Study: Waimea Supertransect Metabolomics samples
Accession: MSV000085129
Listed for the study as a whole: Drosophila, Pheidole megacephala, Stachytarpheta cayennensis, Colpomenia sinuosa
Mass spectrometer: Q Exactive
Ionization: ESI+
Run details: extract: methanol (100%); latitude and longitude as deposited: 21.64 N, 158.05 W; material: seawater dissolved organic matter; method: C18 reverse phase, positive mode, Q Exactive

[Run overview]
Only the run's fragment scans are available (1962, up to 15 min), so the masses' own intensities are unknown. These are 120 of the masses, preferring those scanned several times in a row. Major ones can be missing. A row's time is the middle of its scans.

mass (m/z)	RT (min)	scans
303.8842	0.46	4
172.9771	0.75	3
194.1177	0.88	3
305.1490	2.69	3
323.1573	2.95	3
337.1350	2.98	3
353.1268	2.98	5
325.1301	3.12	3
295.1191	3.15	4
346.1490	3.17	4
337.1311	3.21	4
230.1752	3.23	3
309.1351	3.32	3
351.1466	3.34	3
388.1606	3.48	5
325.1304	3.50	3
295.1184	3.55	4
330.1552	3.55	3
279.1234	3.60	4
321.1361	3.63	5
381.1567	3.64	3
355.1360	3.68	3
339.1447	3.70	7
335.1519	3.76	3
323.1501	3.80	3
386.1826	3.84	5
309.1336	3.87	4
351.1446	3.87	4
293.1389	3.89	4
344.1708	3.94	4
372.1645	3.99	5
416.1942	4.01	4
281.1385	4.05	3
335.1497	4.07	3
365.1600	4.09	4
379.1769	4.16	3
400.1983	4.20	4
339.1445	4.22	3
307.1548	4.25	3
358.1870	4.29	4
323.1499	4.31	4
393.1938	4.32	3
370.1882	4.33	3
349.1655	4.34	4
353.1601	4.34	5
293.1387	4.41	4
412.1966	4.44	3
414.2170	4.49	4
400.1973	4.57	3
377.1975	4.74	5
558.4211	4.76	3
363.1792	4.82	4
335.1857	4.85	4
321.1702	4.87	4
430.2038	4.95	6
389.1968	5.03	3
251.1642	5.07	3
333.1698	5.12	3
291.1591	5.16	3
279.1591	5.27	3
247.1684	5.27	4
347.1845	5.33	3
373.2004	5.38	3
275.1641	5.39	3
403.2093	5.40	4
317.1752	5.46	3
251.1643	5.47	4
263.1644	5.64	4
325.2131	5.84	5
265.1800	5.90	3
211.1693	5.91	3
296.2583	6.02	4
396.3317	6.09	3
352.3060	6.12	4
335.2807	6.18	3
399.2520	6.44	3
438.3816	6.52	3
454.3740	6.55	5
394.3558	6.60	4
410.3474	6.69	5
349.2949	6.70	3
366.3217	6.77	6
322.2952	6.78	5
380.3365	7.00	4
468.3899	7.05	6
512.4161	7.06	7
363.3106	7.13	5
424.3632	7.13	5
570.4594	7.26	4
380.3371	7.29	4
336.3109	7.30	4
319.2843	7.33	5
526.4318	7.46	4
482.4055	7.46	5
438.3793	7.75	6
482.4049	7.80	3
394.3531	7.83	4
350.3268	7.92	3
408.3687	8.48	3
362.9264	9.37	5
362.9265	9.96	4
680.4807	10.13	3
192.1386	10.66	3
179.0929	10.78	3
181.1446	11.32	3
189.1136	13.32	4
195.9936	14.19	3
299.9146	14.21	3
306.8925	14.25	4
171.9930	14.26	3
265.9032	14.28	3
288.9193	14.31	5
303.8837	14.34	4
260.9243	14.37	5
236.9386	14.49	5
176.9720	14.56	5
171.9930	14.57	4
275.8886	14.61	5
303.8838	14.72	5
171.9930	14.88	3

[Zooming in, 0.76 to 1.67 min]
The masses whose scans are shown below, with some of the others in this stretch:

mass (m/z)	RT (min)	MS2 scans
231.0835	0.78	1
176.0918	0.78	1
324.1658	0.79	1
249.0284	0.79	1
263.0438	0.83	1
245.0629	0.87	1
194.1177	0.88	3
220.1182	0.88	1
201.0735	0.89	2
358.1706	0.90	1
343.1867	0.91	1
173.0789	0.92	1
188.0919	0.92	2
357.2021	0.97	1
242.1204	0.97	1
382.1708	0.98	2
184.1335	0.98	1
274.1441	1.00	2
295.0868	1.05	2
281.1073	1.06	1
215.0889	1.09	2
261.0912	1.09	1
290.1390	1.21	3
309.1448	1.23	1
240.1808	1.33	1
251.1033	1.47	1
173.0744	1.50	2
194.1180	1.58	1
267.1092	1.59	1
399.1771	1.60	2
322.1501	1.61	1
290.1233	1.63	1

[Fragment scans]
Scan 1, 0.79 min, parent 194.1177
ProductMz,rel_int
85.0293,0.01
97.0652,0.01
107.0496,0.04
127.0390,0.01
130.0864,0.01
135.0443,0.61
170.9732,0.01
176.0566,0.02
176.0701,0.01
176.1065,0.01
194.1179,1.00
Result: Composition C11H16NO2+; not identified further. Estimated probability 0.99.
Fragment ions:
- 107.0496: C7H7O+ (loss of C4H9NO)
- 135.0443: C8H7O2+ (loss of C3H9N)
- 194.1179: C11H16NO2+ (precursor)

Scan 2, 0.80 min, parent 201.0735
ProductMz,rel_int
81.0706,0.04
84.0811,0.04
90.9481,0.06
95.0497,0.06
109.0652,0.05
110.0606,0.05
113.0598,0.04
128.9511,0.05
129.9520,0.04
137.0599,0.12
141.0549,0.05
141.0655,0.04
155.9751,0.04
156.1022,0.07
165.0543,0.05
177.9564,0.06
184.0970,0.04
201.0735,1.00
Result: Likely inorganic or metal-containing ion. This scan alone may not settle the call. Estimated probability 0.78.

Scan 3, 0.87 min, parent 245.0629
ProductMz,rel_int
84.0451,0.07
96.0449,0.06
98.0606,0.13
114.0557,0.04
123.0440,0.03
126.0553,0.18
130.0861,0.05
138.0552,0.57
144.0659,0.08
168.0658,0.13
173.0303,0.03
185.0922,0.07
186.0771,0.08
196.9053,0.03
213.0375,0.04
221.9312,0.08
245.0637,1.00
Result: Not annotated.

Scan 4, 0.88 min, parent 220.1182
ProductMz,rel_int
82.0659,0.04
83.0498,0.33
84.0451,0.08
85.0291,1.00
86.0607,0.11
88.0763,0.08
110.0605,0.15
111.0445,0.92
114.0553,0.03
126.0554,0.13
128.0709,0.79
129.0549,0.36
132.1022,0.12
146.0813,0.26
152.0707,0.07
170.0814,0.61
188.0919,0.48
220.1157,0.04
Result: Likely formula C9H17NO5 ([M+H]+, ion C9H18NO5+). Estimated probability 1.00. Class: Organooxygen compounds.
Fragment ions:
- 82.0659: C5H8N+
- 83.0498: C5H7O+
- 84.0451: C4H6NO+
- 85.0291: C4H5O2+
- 86.0607: C4H8NO+
- 88.0763: C4H10NO+
- 110.0605: C6H8NO+
- 111.0445: C6H7O2+
- 126.0554: C6H8NO2+
- 128.0709: C6H10NO2+ (loss of C3H8O3)
- 129.0549: C6H9O3+ (loss of C3H9NO2)
- 132.1022: C6H14NO2+ (loss of C3H4O3)
- 146.0813: C6H12NO3+ (loss of C3H6O2)
- 152.0707: C8H10NO2+
- 170.0814: C8H12NO3+
- 188.0919: C8H14NO4+ (loss of CH4O)

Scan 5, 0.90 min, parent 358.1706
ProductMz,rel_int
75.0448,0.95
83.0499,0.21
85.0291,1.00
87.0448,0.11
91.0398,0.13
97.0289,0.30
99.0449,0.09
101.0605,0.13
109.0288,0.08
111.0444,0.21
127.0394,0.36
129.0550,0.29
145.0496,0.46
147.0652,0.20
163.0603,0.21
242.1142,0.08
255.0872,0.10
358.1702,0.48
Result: Likely formula C13H24O10 ([M+NH4]+, ion C13H28NO10+). Estimated probability 0.99.
Fragment ions:
- 75.0448: C3H7O2+
- 83.0499: C5H7O+
- 85.0291: C4H5O2+
- 87.0448: C4H7O2+
- 91.0398: C3H7O3+
- 97.0289: C5H5O2+
- 99.0449: C5H7O2+
- 101.0605: C5H9O2+
- 109.0288: C6H5O2+
- 111.0444: C6H7O2+
- 127.0394: C6H7O3+
- 129.0550: C6H9O3+
- 145.0496: C6H9O4+
- 147.0652: C6H11O4+
- 163.0603: C6H11O5+
- 255.0872: C12H15O6+
- 358.1702: C13H28NO10+ (precursor)

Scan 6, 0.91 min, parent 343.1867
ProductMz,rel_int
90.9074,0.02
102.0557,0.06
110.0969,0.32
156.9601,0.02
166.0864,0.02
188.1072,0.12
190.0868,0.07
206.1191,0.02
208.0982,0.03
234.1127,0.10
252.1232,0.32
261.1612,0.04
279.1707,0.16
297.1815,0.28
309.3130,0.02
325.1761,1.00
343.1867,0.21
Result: Ion formula probably C16H27N2O6+. Estimated probability 0.53.
Fragment ions:
- 102.0557: C4H8NO2+
- 110.0969: C7H12N+
- 188.1072: C12H14NO+
- 234.1127: C13H16NO3+
- 252.1232: C13H18NO4+ (loss of C3H9NO2)
- 279.1707: C15H23N2O3+ (loss of CH2O2 + H2O)
- 297.1815: C15H25N2O4+ (loss of CH2O2)
- 325.1761: C16H25N2O5+ (loss of H2O)
- 343.1867: C16H27N2O6+ (precursor)

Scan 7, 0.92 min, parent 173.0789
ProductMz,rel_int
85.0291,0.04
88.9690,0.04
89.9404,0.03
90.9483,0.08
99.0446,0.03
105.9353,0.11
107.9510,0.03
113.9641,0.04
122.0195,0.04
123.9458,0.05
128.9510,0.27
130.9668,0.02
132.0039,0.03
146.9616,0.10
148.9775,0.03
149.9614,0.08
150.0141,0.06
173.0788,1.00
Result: Likely inorganic or metal-containing ion. This scan alone may not settle the call. Estimated probability 0.78.

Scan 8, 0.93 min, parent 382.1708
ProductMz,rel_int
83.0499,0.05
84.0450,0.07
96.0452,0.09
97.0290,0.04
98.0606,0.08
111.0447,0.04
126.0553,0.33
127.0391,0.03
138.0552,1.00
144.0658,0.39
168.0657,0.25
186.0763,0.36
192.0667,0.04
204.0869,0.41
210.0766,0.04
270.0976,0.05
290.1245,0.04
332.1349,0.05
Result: Likely formula C15H27NO10 ([M+H]+, ion C15H28NO10+). Estimated probability 0.99.
Fragment ions:
- 83.0499: C5H7O+
- 84.0450: C4H6NO+
- 96.0452: C5H6NO+
- 98.0606: C5H8NO+
- 111.0447: C6H7O2+
- 126.0553: C6H8NO2+
- 138.0552: C7H8NO2+
- 144.0658: C6H10NO3+
- 168.0657: C8H10NO3+
- 186.0763: C8H12NO4+
- 204.0869: C8H14NO5+
- 210.0766: C10H12NO4+
- 270.0976: C12H16NO6+
- 332.1349: C14H22NO8+

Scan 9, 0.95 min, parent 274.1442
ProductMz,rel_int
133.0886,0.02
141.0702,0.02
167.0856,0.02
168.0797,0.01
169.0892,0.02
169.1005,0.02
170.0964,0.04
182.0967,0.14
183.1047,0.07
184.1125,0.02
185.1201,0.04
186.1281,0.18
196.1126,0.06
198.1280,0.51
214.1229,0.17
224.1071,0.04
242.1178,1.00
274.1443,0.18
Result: Likely beta-ERYTHROIDINE, COC1C=CC2=CCN3CCC4=C(CC(=O)OC4)C23C1 (C16H19NO3, [M+H]+). Estimated probability 0.72.
Fragment ions:
- 170.0964: C12H12N+
- 182.0967: C13H12N+ (loss of C3H8O3)
- 186.1281: C13H16N+ (loss of C3H4O3)
- 196.1126: C14H14N+ (loss of C2H6O3)
- 198.1280: C14H16N+ (loss of C2H4O3)
- 214.1229: C14H16NO+ (loss of C2H4O2)
- 242.1178: C15H16NO2+ (loss of CH4O)
- 274.1443: C16H20NO3+ (precursor)
Structure candidates for C16H19NO3 [M+H]+, most likely first:
- beta-ERYTHROIDINE, COC1C=CC2=CCN3CCC4=C(CC(=O)OC4)C23C1, p=72%
- something else, p=28%

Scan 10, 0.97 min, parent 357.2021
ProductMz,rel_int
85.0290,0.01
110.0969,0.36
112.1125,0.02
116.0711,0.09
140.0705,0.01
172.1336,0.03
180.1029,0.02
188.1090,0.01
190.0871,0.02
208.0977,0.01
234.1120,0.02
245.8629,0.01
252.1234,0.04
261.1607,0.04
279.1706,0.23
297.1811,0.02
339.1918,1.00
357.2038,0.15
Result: Level 4: C17H28N2O6 | [M+H]+.
Fragment ions:
- 110.0969: C7H12N+
- 116.0711: C5H10NO2+
- 279.1706: C15H23N2O3+ (loss of C2H6O3)
- 339.1918: C17H27N2O5+ (loss of H2O)
- 357.2038: C17H29N2O6+ (precursor)

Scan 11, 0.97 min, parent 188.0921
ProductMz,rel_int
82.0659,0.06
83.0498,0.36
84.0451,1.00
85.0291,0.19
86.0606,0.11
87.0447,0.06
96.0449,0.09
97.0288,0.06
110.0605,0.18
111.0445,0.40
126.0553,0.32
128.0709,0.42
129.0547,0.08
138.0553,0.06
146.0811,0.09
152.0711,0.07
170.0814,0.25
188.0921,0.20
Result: Composition C8H14NO4+; not identified further. Estimated probability 1.00.
Fragment ions:
- 82.0659: C5H8N+
- 83.0498: C5H7O+
- 84.0451: C4H6NO+
- 85.0291: C4H5O2+
- 86.0606: C4H8NO+
- 87.0447: C4H7O2+
- 96.0449: C5H6NO+ (loss of C3H8O3)
- 97.0288: C5H5O2+ (loss of C3H9NO2)
- 110.0605: C6H8NO+ (loss of C2H6O3)
- 111.0445: C6H7O2+ (loss of C2H7NO2)
- 126.0553: C6H8NO2+ (loss of C2H6O2)
- 128.0709: C6H10NO2+ (loss of C2H4O2)
- 129.0547: C6H9O3+ (loss of C2H5NO)
- 138.0553: C7H8NO2+
- 146.0811: C6H12NO3+ (loss of C2H2O)
- 152.0711: C8H10NO2+ (loss of 2 H2O)
- 170.0814: C8H12NO3+ (loss of H2O)
- 188.0921: C8H14NO4+ (precursor)

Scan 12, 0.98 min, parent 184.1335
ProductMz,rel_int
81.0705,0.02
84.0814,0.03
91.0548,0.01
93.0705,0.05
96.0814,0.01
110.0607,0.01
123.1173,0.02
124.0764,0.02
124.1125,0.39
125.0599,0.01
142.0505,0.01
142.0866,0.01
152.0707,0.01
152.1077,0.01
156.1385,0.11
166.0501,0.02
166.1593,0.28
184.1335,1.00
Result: Likely formula C10H17NO2 ([M+H]+, ion C10H18NO2+). Estimated probability 0.75.
Fragment ions:
- 84.0814: C5H10N+
- 93.0705: C7H9+ (loss of C3H9NO2)
- 123.1173: C9H15+ (loss of CH3NO2)
- 124.0764: C7H10NO+ (loss of C3H8O)
- 124.1125: C8H14N+ (loss of C2H4O2)
- 156.1385: C9H18NO+ (loss of CO)
- 184.1335: C10H18NO2+ (precursor)

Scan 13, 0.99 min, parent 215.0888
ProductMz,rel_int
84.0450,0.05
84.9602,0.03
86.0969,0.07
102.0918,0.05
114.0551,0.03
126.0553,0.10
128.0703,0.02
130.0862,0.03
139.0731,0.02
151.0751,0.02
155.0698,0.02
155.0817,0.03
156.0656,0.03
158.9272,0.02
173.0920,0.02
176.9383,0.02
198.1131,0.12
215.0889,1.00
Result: By mass alone: 173.0920 C7H13N2O3+.

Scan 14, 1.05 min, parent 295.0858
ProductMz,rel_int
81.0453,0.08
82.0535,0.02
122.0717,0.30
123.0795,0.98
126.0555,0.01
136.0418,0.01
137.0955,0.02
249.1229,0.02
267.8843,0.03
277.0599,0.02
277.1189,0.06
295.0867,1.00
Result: Likely formula C12H14N4O3S ([M+H]+, ion C12H15N4O3S+). Estimated probability 0.73.
Fragment ions:
- 81.0453: C4H5N2+
- 122.0717: C6H8N3+
- 123.0795: C6H9N3+•
- 295.0867: C12H15N4O3S+ (precursor)
Structure candidates for C12H14N4O3S [M+H]+, most likely first:
- Cc1ncc(Cn2c(C)c(CC(=O)O)sc2=O)c(N)n1 (in silico), p=14%
- Cc1ncc(C[n+]2csc(C(O)C(=O)[O-])c2C)c(N)n1 (in silico), p=3%
- something else, p=83%

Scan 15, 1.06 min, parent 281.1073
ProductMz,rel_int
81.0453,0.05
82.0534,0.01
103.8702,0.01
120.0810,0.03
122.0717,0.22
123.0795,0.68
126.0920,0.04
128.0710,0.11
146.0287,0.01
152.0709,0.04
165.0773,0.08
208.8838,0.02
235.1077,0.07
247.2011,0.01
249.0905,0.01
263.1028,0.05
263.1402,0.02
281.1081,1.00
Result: [M+H]+ of C12H16N4O2S; best candidate, uncertain: Cc1ncc(Cn2c(C)c(CCO)sc2=O)c(N)n1. Estimated probability 0.63.
Fragment ions:
- 81.0453: C4H5N2+
- 122.0717: C6H8N3+
- 123.0795: C6H9N3+•
- 126.0920: C7H12NO+
- 128.0710: C6H10NO2+
- 152.0709: C8H10NO2+
- 165.0773: C7H9N4O+
- 281.1081: C12H17N4O2S+ (precursor)
Structure candidates for C12H16N4O2S [M+H]+, most likely first:
- Cc1ncc(Cn2c(C)c(CCO)sc2=O)c(N)n1, p=63%
- something else, p=37%

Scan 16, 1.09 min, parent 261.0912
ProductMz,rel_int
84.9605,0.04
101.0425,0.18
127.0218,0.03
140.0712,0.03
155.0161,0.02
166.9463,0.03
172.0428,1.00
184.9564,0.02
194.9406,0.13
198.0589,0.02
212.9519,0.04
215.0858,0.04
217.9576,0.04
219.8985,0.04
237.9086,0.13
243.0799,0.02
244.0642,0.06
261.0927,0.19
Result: Likely formula C10H16N2O4S ([M+H]+, ion C10H17N2O4S+). Estimated probability 0.90.
Fragment ions:
- 101.0425: C5H9S+
- 172.0428: C7H10NO2S+ (loss of C3H7NO2)
- 244.0642: C10H14NO4S+ (loss of NH3)
- 261.0927: C10H17N2O4S+ (precursor)

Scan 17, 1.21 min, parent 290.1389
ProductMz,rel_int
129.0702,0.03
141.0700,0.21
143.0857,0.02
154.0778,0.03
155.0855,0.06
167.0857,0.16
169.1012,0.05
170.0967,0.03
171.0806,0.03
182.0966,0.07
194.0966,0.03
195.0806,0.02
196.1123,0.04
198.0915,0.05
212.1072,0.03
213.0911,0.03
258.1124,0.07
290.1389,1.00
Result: Composition C16H20NO4+; not identified further. Estimated probability 1.00.
Fragment ions:
- 129.0702: C10H9+
- 141.0700: C11H9+
- 143.0857: C11H11+
- 154.0778: C12H10+•
- 155.0855: C12H11+
- 167.0857: C13H11+
- 169.1012: C13H13+
- 170.0967: C12H12N+
- 171.0806: C12H11O+
- 182.0966: C13H12N+
- 194.0966: C14H12N+
- 195.0806: C14H11O+
- 196.1123: C14H14N+ (loss of C2H6O4)
- 198.0915: C13H12NO+ (loss of C3H8O3)
- 212.1072: C14H14NO+ (loss of C2H6O3)
- 213.0911: C14H13O2+ (loss of C2H7NO2)
- 258.1124: C15H16NO3+ (loss of CH4O)
- 290.1389: C16H20NO4+ (precursor)

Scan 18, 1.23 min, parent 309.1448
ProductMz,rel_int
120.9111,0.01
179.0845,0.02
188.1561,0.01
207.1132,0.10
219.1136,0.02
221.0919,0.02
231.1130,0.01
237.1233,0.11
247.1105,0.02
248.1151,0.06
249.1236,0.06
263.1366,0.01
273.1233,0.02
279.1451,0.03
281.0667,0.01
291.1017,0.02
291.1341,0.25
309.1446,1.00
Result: Ion formula probably C15H21N2O5+. Estimated probability 0.72.
Fragment ions:
- 207.1132: C11H15N2O2+
- 219.1136: C12H15N2O2+ (loss of C3H6O3)
- 221.0919: C11H13N2O3+ (loss of C4H8O2)
- 231.1130: C13H15N2O2+ (loss of C2H6O3)
- 237.1233: C12H17N2O3+ (loss of C3H4O2)
- 249.1236: C13H17N2O3+ (loss of C2H4O2)
- 273.1233: C15H17N2O3+ (loss of 2 H2O)
- 291.1341: C15H19N2O4+ (loss of H2O)
- 309.1446: C15H21N2O5+ (precursor)

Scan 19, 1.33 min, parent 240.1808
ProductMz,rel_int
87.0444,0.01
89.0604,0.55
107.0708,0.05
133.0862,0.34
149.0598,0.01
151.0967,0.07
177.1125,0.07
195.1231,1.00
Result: Likely 3,6,9,12-Tetraoxatetradecan-1-ol, CCOCCOCCOCCOCCO (C10H22O5, [M+NH4]+). Estimated probability 0.73.
Fragment ions:
- 89.0604: C4H9O2+
- 107.0708: C4H11O3+ from *OCCOCCO
- 151.0967: C6H15O4+ from *OCCOCCOCCO
- 177.1125: C8H17O4+
- 195.1231: C8H19O5+ (loss of C2H7N)
Structure candidates for C10H22O5 [M+NH4]+, most likely first:
- 3,6,9,12-Tetraoxatetradecan-1-ol, CCOCCOCCOCCOCCO, p=73%
- something else, p=27%

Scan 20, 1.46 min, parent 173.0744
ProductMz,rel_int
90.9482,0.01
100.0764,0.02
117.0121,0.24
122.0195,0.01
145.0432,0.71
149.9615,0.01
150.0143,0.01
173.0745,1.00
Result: Likely formula C7H12N2OS ([M+H]+, ion C7H13N2OS+). Estimated probability 0.90.
Fragment ions:
- 117.0121: C3H5N2OS+ (loss of C4H8)
- 145.0432: C5H9N2OS+ (loss of C2H4)
- 173.0745: C7H13N2OS+ (precursor)
Structure candidates for C7H12N2OS [M+H]+, most likely first:
- 3-ethyl-2-ethylimino-1,3-thiazolidin-4-one, CCN=C1SCC(=O)N1CC, p=13%
- 1,3-diethyl-2-sulfanylideneimidazolidin-4-one, CCN1CC(=O)N(CC)C1=S, p=9%
- something else, p=78%

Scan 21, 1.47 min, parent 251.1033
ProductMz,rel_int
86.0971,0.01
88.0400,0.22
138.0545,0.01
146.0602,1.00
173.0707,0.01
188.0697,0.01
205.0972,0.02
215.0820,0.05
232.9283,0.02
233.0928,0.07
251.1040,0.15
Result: Likely formula C12H14N2O4 ([M+H]+, ion C12H15N2O4+). Estimated probability 0.80.
Fragment ions:
- 88.0400: C3H6NO2+
- 146.0602: C9H8NO+
- 215.0820: C12H11N2O2+ (loss of 2 H2O)
- 233.0928: C12H13N2O3+ (loss of H2O)
- 251.1040: C12H15N2O4+ (precursor)
Structure candidates for C12H14N2O4 [M+H]+, most likely first:
- COC(=O)C(N)CC1(O)C(=O)Nc2ccccc21 (in silico), p=10%
- something else, p=90%

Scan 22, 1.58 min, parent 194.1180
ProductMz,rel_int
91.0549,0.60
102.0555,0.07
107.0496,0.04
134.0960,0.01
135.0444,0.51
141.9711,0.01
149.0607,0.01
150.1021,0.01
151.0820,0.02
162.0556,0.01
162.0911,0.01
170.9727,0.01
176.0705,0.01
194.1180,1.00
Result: Composition C11H16NO2+; not identified further. Estimated probability 0.99.
Fragment ions:
- 91.0549: C7H7+
- 102.0555: C4H8NO2+ (loss of C7H8)
- 107.0496: C7H7O+ (loss of C4H9NO)
- 135.0444: C8H7O2+ (loss of C3H9N)
- 194.1180: C11H16NO2+ (precursor)

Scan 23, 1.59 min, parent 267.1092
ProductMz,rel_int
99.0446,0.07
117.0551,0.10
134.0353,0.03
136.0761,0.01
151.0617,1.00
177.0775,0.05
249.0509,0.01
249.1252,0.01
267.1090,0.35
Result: Likely formula C11H14N4O4 ([M+H]+, ion C11H15N4O4+). Estimated probability 0.96.
Fragment ions:
- 99.0446: C5H7O2+
- 117.0551: C5H9O3+
- 151.0617: C6H7N4O+
- 177.0775: C8H9N4O+ (loss of C3H6O3)
- 267.1090: C11H15N4O4+ (precursor)
Structure candidates for C11H14N4O4 [M+H]+, most likely first:
- Nc1nc2c(ccn2C2CC(O)C(CO)O2)c(=O)[nH]1, p=23%
- something else, p=77%

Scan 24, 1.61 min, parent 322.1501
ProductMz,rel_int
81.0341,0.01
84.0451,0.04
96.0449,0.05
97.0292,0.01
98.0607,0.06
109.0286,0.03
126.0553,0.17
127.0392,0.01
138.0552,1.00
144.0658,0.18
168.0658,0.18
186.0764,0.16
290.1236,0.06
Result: Likely formula C13H23NO8 ([M+H]+, ion C13H24NO8+). Estimated probability 0.99.
Fragment ions:
- 96.0449: C5H6NO+
- 98.0607: C5H8NO+
- 126.0553: C6H8NO2+
- 138.0552: C7H8NO2+
- 144.0658: C6H10NO3+
- 168.0658: C8H10NO3+
- 186.0764: C8H12NO4+
- 290.1236: C12H20NO7+ (loss of CH4O)

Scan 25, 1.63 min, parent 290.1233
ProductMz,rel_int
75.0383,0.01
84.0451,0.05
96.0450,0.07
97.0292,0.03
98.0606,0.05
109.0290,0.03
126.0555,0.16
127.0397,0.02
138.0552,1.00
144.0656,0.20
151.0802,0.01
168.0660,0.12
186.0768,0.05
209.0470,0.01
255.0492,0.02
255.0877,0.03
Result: Composition C12H20NO7+; not identified further. Estimated probability 1.00. Class: Organooxygen compounds.
Fragment ions:
- 84.0451: C4H6NO+
- 96.0450: C5H6NO+
- 98.0606: C5H8NO+
- 126.0555: C6H8NO2+
- 138.0552: C7H8NO2+
- 144.0656: C6H10NO3+
- 168.0660: C8H10NO3+
- 186.0768: C8H12NO4+

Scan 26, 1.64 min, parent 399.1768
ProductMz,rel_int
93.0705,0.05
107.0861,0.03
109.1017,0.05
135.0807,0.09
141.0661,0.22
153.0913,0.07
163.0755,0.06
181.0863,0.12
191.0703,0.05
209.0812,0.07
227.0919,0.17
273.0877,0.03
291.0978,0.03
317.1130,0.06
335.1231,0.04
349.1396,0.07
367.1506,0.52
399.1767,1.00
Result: Formula candidates: C18H27N2O8+, score 0.75. The first would be C18H26N2O8 as [M+H]+. Assuming C18H27N2O8+: assigned product ions: 367.1506 C17H23N2O7+, 349.1396 C17H21N2O6+, 317.1130 C16H17N2O5+, 227.0919 C11H15O5+, 209.0812 C11H13O4+, 191.0703 C11H11O3+, 181.0863 C10H13O3+, 163.0755 C10H11O2+, 153.0913 C9H13O2+, 141.0661 C6H9N2O2+, 135.0807 C9H11O+, 109.1017 C8H13+, 107.0861 C8H11+, 93.0705 C7H9+. Neutral losses: CH4O to 367.1506.

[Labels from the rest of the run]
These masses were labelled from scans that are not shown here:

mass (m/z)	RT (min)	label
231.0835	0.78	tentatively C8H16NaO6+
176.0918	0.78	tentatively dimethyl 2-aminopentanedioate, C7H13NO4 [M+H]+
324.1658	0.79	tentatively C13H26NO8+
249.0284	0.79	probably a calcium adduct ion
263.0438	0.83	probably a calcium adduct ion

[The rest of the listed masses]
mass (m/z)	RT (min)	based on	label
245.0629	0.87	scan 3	unknown
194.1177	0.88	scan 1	C11H16NO2+
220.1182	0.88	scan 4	probably C9H17NO5 [M+H]+
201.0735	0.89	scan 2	probably an inorganic or metal-containing ion
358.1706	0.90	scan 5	probably C13H24O10 [M+NH4]+
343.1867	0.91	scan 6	tentatively C16H27N2O6+
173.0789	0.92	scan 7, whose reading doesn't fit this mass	unknown
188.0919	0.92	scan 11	C8H14NO4+
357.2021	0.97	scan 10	probably C17H28N2O6 [M+H]+
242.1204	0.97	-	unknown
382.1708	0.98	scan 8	probably C15H27NO10 [M+H]+
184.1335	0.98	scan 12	probably C10H17NO2 [M+H]+
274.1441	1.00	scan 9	likely beta-ERYTHROIDINE, C16H19NO3 [M+H]+
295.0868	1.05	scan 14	probably C12H14N4O3S [M+H]+
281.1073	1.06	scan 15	tentatively Cc1ncc(Cn2c(C)c(CCO)sc2=O)c(N)n1, C12H16N4O2S [M+H]+
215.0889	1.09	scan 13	unknown
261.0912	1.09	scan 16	probably C10H16N2O4S [M+H]+
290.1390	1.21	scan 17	C16H20NO4+
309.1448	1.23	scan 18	tentatively C15H21N2O5+
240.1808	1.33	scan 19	likely 3,6,9,12-Tetraoxatetradecan-1-ol, C10H22O5 [M+NH4]+, usually a lab contaminant
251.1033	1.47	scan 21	probably C12H14N2O4 [M+H]+
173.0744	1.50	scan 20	probably C7H12N2OS [M+H]+
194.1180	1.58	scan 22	C11H16NO2+
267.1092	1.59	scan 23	probably C11H14N4O4 [M+H]+
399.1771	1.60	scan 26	unknown
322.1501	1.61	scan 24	probably C13H23NO8 [M+H]+
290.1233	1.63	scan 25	C12H20NO7+